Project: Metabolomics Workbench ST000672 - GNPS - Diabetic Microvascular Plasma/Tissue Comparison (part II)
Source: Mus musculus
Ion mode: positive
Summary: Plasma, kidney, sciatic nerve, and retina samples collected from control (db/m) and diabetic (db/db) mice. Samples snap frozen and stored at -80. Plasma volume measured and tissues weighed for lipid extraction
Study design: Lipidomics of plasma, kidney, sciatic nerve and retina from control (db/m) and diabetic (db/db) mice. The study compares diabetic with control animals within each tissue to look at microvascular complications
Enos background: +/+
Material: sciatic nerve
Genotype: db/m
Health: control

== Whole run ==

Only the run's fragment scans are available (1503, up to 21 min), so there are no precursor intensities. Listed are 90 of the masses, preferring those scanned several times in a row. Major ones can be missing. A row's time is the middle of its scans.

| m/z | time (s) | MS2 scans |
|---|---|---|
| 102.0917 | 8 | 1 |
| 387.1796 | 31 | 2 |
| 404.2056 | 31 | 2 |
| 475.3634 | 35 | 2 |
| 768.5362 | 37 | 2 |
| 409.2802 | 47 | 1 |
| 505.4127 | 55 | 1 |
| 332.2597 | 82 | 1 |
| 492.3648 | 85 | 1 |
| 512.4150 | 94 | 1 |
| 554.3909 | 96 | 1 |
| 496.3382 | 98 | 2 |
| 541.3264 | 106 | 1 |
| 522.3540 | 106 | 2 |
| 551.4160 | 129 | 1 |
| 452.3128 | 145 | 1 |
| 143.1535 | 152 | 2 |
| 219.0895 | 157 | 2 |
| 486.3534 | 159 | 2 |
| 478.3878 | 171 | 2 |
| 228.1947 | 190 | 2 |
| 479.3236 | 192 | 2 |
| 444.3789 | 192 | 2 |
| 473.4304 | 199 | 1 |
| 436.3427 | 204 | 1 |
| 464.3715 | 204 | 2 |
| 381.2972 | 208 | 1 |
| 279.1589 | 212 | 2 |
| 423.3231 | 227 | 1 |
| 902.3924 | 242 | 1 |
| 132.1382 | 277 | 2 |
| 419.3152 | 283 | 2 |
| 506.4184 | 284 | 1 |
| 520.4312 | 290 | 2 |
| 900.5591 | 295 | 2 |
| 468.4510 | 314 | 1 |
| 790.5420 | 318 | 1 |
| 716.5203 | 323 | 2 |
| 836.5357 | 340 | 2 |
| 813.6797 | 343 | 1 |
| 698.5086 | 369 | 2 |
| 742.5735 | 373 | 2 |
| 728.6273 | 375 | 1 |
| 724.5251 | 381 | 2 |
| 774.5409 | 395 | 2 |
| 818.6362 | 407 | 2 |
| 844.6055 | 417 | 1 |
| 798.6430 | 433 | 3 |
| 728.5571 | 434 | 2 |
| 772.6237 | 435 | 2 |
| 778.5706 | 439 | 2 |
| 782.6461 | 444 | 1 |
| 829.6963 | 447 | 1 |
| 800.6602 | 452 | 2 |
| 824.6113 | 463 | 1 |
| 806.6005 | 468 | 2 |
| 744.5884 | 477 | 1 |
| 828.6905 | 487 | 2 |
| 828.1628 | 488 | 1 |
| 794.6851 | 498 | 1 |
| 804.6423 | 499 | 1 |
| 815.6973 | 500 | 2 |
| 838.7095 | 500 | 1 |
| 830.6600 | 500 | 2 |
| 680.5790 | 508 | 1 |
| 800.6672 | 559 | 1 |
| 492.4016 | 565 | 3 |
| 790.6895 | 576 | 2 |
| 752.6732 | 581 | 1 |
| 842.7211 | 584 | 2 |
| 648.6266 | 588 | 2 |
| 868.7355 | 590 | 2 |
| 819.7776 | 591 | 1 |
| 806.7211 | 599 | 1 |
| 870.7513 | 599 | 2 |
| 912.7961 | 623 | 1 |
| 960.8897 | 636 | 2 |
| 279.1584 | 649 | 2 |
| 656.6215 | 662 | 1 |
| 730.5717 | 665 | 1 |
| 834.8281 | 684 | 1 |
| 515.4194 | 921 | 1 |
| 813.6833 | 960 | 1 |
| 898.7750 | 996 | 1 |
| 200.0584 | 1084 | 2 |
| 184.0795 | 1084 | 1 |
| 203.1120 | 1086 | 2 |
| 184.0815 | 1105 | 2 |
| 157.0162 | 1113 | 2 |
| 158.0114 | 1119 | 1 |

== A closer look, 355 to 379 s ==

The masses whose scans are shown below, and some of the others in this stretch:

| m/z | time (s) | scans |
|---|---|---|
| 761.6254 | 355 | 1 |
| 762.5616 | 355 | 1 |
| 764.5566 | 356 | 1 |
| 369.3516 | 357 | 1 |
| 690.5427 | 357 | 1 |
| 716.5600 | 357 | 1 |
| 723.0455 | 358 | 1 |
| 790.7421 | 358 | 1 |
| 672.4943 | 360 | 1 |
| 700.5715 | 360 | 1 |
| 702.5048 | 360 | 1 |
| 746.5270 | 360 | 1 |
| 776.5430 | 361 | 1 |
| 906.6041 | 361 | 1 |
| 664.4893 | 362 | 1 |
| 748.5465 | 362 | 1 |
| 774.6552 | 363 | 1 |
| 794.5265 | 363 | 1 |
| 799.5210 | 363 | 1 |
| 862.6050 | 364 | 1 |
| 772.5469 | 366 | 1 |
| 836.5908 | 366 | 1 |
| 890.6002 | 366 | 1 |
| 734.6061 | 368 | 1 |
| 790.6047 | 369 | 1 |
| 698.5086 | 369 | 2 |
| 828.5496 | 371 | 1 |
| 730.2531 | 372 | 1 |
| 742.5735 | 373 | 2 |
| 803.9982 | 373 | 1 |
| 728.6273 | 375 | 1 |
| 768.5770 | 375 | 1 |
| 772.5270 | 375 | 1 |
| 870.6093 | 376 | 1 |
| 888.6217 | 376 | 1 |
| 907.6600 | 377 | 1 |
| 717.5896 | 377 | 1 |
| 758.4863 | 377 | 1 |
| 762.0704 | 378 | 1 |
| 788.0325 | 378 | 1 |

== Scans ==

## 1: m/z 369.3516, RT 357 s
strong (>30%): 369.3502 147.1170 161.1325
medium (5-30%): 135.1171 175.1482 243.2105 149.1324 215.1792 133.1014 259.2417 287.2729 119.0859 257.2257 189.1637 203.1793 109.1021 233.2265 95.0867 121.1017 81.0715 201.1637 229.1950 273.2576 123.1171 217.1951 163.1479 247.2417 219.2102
Composition C27H45+; not identified further. Class: Steroids and steroid derivatives.
Annotated peaks:
109.1021 C8H13+
119.0859 C9H11+
121.1017 C9H13+
123.1171 C9H15+
133.1014 C10H13+
135.1171 C10H15+
147.1170 C11H15+
149.1324 C11H17+
161.1325 C12H17+
163.1479 C12H19+
175.1482 C13H19+
189.1637 C14H21+
201.1637 C15H21+
203.1793 C15H23+
215.1792 C16H23+
217.1951 C16H25+
219.2102 C16H27+
229.1950 C17H25+
233.2265 C17H29+
243.2105 C18H27+
247.2417 C18H31+
257.2257 C19H29+
259.2417 C19H31+
273.2576 C20H33+ (C7H12 lost)
287.2729 C21H35+ (C6H10 lost)
369.3502 C27H45+ (precursor)

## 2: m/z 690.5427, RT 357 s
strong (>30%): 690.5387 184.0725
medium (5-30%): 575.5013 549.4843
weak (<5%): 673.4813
ether phosphatidylcholine; PC O-30:1; C38H76NO7P; [M+H]+. Only the total of carbons and double bonds is known.
Annotated peaks:
184.0725 C5H15NO4P+
549.4843 C35H65O4+
575.5013 C37H67O4+
690.5387 C38H77NO7P+ (precursor)

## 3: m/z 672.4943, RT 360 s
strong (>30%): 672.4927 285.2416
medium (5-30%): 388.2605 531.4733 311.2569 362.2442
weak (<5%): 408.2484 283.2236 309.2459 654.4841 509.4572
A weak lead: PE O-32:3, C37H70NO7P, [M+H]+.
Annotated peaks:
285.2416 C17H33O3+
311.2569 C19H35O3+
362.2442 C18H37NO4P+
388.2605 C20H39NO4P+
408.2484 C19H39NO6P+
509.4572 C32H61O4+
654.4841 C37H69NO6P+ (H2O lost)
672.4927 C37H71NO7P+ (precursor)

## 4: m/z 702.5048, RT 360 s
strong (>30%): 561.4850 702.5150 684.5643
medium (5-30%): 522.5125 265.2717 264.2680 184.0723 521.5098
Composition C38H73NO8P+; not identified further. Class: Glycerophospholipids.
Annotated peaks:
184.0723 C5H15NO4P+
264.2680 C18H34N+
561.4850 C36H65O4+
702.5150 C38H73NO8P+ (precursor)

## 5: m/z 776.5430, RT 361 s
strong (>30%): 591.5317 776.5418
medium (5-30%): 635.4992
Composition C41H79NO10P+; not identified further. Class: Glycerophospholipids.
Annotated peaks:
591.5317 C38H71O4+
635.4992 C35H72O7P+
776.5418 C41H79NO10P+ (precursor)

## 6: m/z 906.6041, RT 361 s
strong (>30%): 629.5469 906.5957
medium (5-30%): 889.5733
[M+NH4]+ of PI 38:3, C47H85O13P (rule-based lipid annotation). Only the total of carbons and double bonds is known.
Annotated peaks:
629.5469 C41H73O4+
906.5957 C47H89NO13P+ (precursor)

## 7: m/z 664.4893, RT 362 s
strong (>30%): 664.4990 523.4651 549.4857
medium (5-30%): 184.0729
Tentative formulas, best first: C35H71NO8P+, score 0.68. If right, neutral C35H70NO8P, [M+H]+. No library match.

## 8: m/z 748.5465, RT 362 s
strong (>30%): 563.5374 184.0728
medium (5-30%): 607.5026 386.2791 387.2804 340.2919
Ion C40H79NO9P+, likely [M+H]+ of C40H78NO9P; structure open. Class: Glycerophospholipids.
Annotated peaks:
184.0728 C5H15NO4P+
386.2791 C21H41NO3P+
563.5374 C37H71O3+

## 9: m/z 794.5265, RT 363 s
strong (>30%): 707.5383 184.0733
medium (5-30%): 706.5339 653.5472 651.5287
A weak lead: PS O-36:3, C42H78NO9P, [M+Na]+. Another ion of the same compound would help confirm this.

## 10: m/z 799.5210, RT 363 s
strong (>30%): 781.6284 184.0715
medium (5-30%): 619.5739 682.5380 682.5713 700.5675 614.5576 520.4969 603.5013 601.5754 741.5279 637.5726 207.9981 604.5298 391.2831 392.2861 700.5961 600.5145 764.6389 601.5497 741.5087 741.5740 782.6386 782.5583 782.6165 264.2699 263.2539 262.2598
Tentative composition C42H76N2O10P+.

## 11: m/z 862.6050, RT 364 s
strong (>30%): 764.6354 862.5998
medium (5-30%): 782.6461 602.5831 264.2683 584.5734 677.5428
Composition C46H88NO11S+; not identified further.

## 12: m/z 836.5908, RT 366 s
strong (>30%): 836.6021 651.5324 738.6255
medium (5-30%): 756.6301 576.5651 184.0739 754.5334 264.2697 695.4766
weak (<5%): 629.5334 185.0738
[M+H]+ of SHexCer 38:1;O2, C44H85NO11S.
Annotated peaks:
264.2697 C18H34N+
651.5324 C43H71O4+
695.4766 C36H71O10S+
738.6255 C44H84NO7+ (H2O4S lost)
754.5334 C42H76NO8S+
756.6301 C44H86NO8+ (SO3 lost)

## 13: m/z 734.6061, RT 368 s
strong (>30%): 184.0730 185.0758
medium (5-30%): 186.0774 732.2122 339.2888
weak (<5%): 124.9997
Lipid: PC O-33:0 (C41H84NO7P, [M+H]+). Only the total of carbons and double bonds is known.
Annotated peaks:
124.9997 C2H6O4P+
184.0730 C5H15NO4P+
339.2888 C21H39O3+

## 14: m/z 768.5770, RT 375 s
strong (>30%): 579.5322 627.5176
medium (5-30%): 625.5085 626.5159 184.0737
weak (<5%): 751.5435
Ion C40H83NO10P+, likely [M+NH4]+ of C40H79O10P; structure open. Class: Glycerophospholipids.
Annotated peaks:
184.0737 C5H15NO4P+
579.5322 C37H71O4+
626.5159 C33H73NO7P+
627.5176 C37H71O7+
751.5435 C40H80O10P+ (NH3 lost)

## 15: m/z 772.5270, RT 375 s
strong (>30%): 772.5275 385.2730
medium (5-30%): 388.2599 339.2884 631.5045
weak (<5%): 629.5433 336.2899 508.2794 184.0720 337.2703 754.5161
Composition C45H75NO7P+; not identified further.
Annotated peaks:
336.2899 C21H38NO2+
339.2884 C21H39O3+
388.2599 C20H39NO4P+
508.2794 C27H43NO6P+
754.5161 C45H73NO6P+ (H2O lost)
772.5275 C45H75NO7P+ (precursor)

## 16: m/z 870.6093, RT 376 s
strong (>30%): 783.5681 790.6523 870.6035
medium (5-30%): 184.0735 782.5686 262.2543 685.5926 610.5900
A weak lead: SHexCer 42:3;O2, C48H89NO11S, [M+H-H2O]+. Another ion of the same compound would help confirm this.
Annotated peaks:
262.2543 C18H32N+
610.5900 C42H76NO+
685.5926 C45H81O2S+
782.5686 C45H82O8S+•
783.5681 C44H81NO8S+•
790.6523 C48H88NO7+ (SO3 lost)
870.6035 C48H88NO10S+ (precursor)

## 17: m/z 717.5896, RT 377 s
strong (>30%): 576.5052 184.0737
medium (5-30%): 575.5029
Composition C40H82N2O6P+; not identified further.

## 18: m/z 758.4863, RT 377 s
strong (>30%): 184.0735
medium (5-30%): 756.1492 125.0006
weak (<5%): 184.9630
Tentative formulas, best first: C40H74NO8P2+, score 0.20. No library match.

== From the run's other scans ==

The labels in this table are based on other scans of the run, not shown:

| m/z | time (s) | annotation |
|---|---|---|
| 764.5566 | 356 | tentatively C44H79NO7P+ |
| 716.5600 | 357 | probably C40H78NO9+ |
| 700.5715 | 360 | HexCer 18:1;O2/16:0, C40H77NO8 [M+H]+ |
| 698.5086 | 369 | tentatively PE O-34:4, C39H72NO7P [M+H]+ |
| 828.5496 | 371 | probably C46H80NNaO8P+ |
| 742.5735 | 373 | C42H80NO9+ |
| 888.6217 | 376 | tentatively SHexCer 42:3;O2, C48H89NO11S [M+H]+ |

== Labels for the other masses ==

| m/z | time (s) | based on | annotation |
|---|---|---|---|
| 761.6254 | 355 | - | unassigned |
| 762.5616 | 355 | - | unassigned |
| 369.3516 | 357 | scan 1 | C27H45+ |
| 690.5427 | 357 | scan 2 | PC O-30:1, C38H76NO7P [M+H]+ |
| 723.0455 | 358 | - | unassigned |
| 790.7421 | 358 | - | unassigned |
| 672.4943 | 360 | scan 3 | tentatively PE O-32:3, C37H70NO7P [M+H]+ |
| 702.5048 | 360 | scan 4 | C38H73NO8P+ |
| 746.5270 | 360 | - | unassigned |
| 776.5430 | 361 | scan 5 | C41H79NO10P+ |
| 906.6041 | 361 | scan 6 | PI 38:3, C47H85O13P [M+NH4]+ |
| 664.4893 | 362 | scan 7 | unassigned |
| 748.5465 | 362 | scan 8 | probably C40H78NO9P [M+H]+ |
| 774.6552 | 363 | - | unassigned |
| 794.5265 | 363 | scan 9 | tentatively PS O-36:3, C42H78NO9P [M+Na]+ |
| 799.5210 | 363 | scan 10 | tentatively C42H76N2O10P+ |
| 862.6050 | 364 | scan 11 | probably C46H88NO11S+ |
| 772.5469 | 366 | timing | probably [M+H]+ of the molecule that gives 794.5265 (tentatively PS O-36:3) |
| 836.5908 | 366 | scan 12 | SHexCer 38:1;O2, C44H85NO11S [M+H]+ |
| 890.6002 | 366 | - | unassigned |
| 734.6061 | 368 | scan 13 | PC O-33:0, C41H84NO7P [M+H]+ |
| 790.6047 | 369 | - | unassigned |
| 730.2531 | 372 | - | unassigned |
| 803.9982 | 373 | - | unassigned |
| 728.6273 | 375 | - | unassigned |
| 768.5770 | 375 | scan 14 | probably C40H79O10P [M+NH4]+ |
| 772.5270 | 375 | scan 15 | C45H75NO7P+ |
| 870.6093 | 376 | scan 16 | tentatively SHexCer 42:3;O2, C48H89NO11S [M+H-H2O]+ |
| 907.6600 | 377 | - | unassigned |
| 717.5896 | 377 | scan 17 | probably C40H82N2O6P+ |
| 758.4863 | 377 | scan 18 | unassigned |
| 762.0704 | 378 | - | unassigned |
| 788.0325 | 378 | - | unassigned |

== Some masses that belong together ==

- At 363 s, 2 masses probably come from one molecule, tentatively PS O-36:3 (C42H78NO9P): 794.5265 [M+Na]+ and 772.5469 [M+H]+.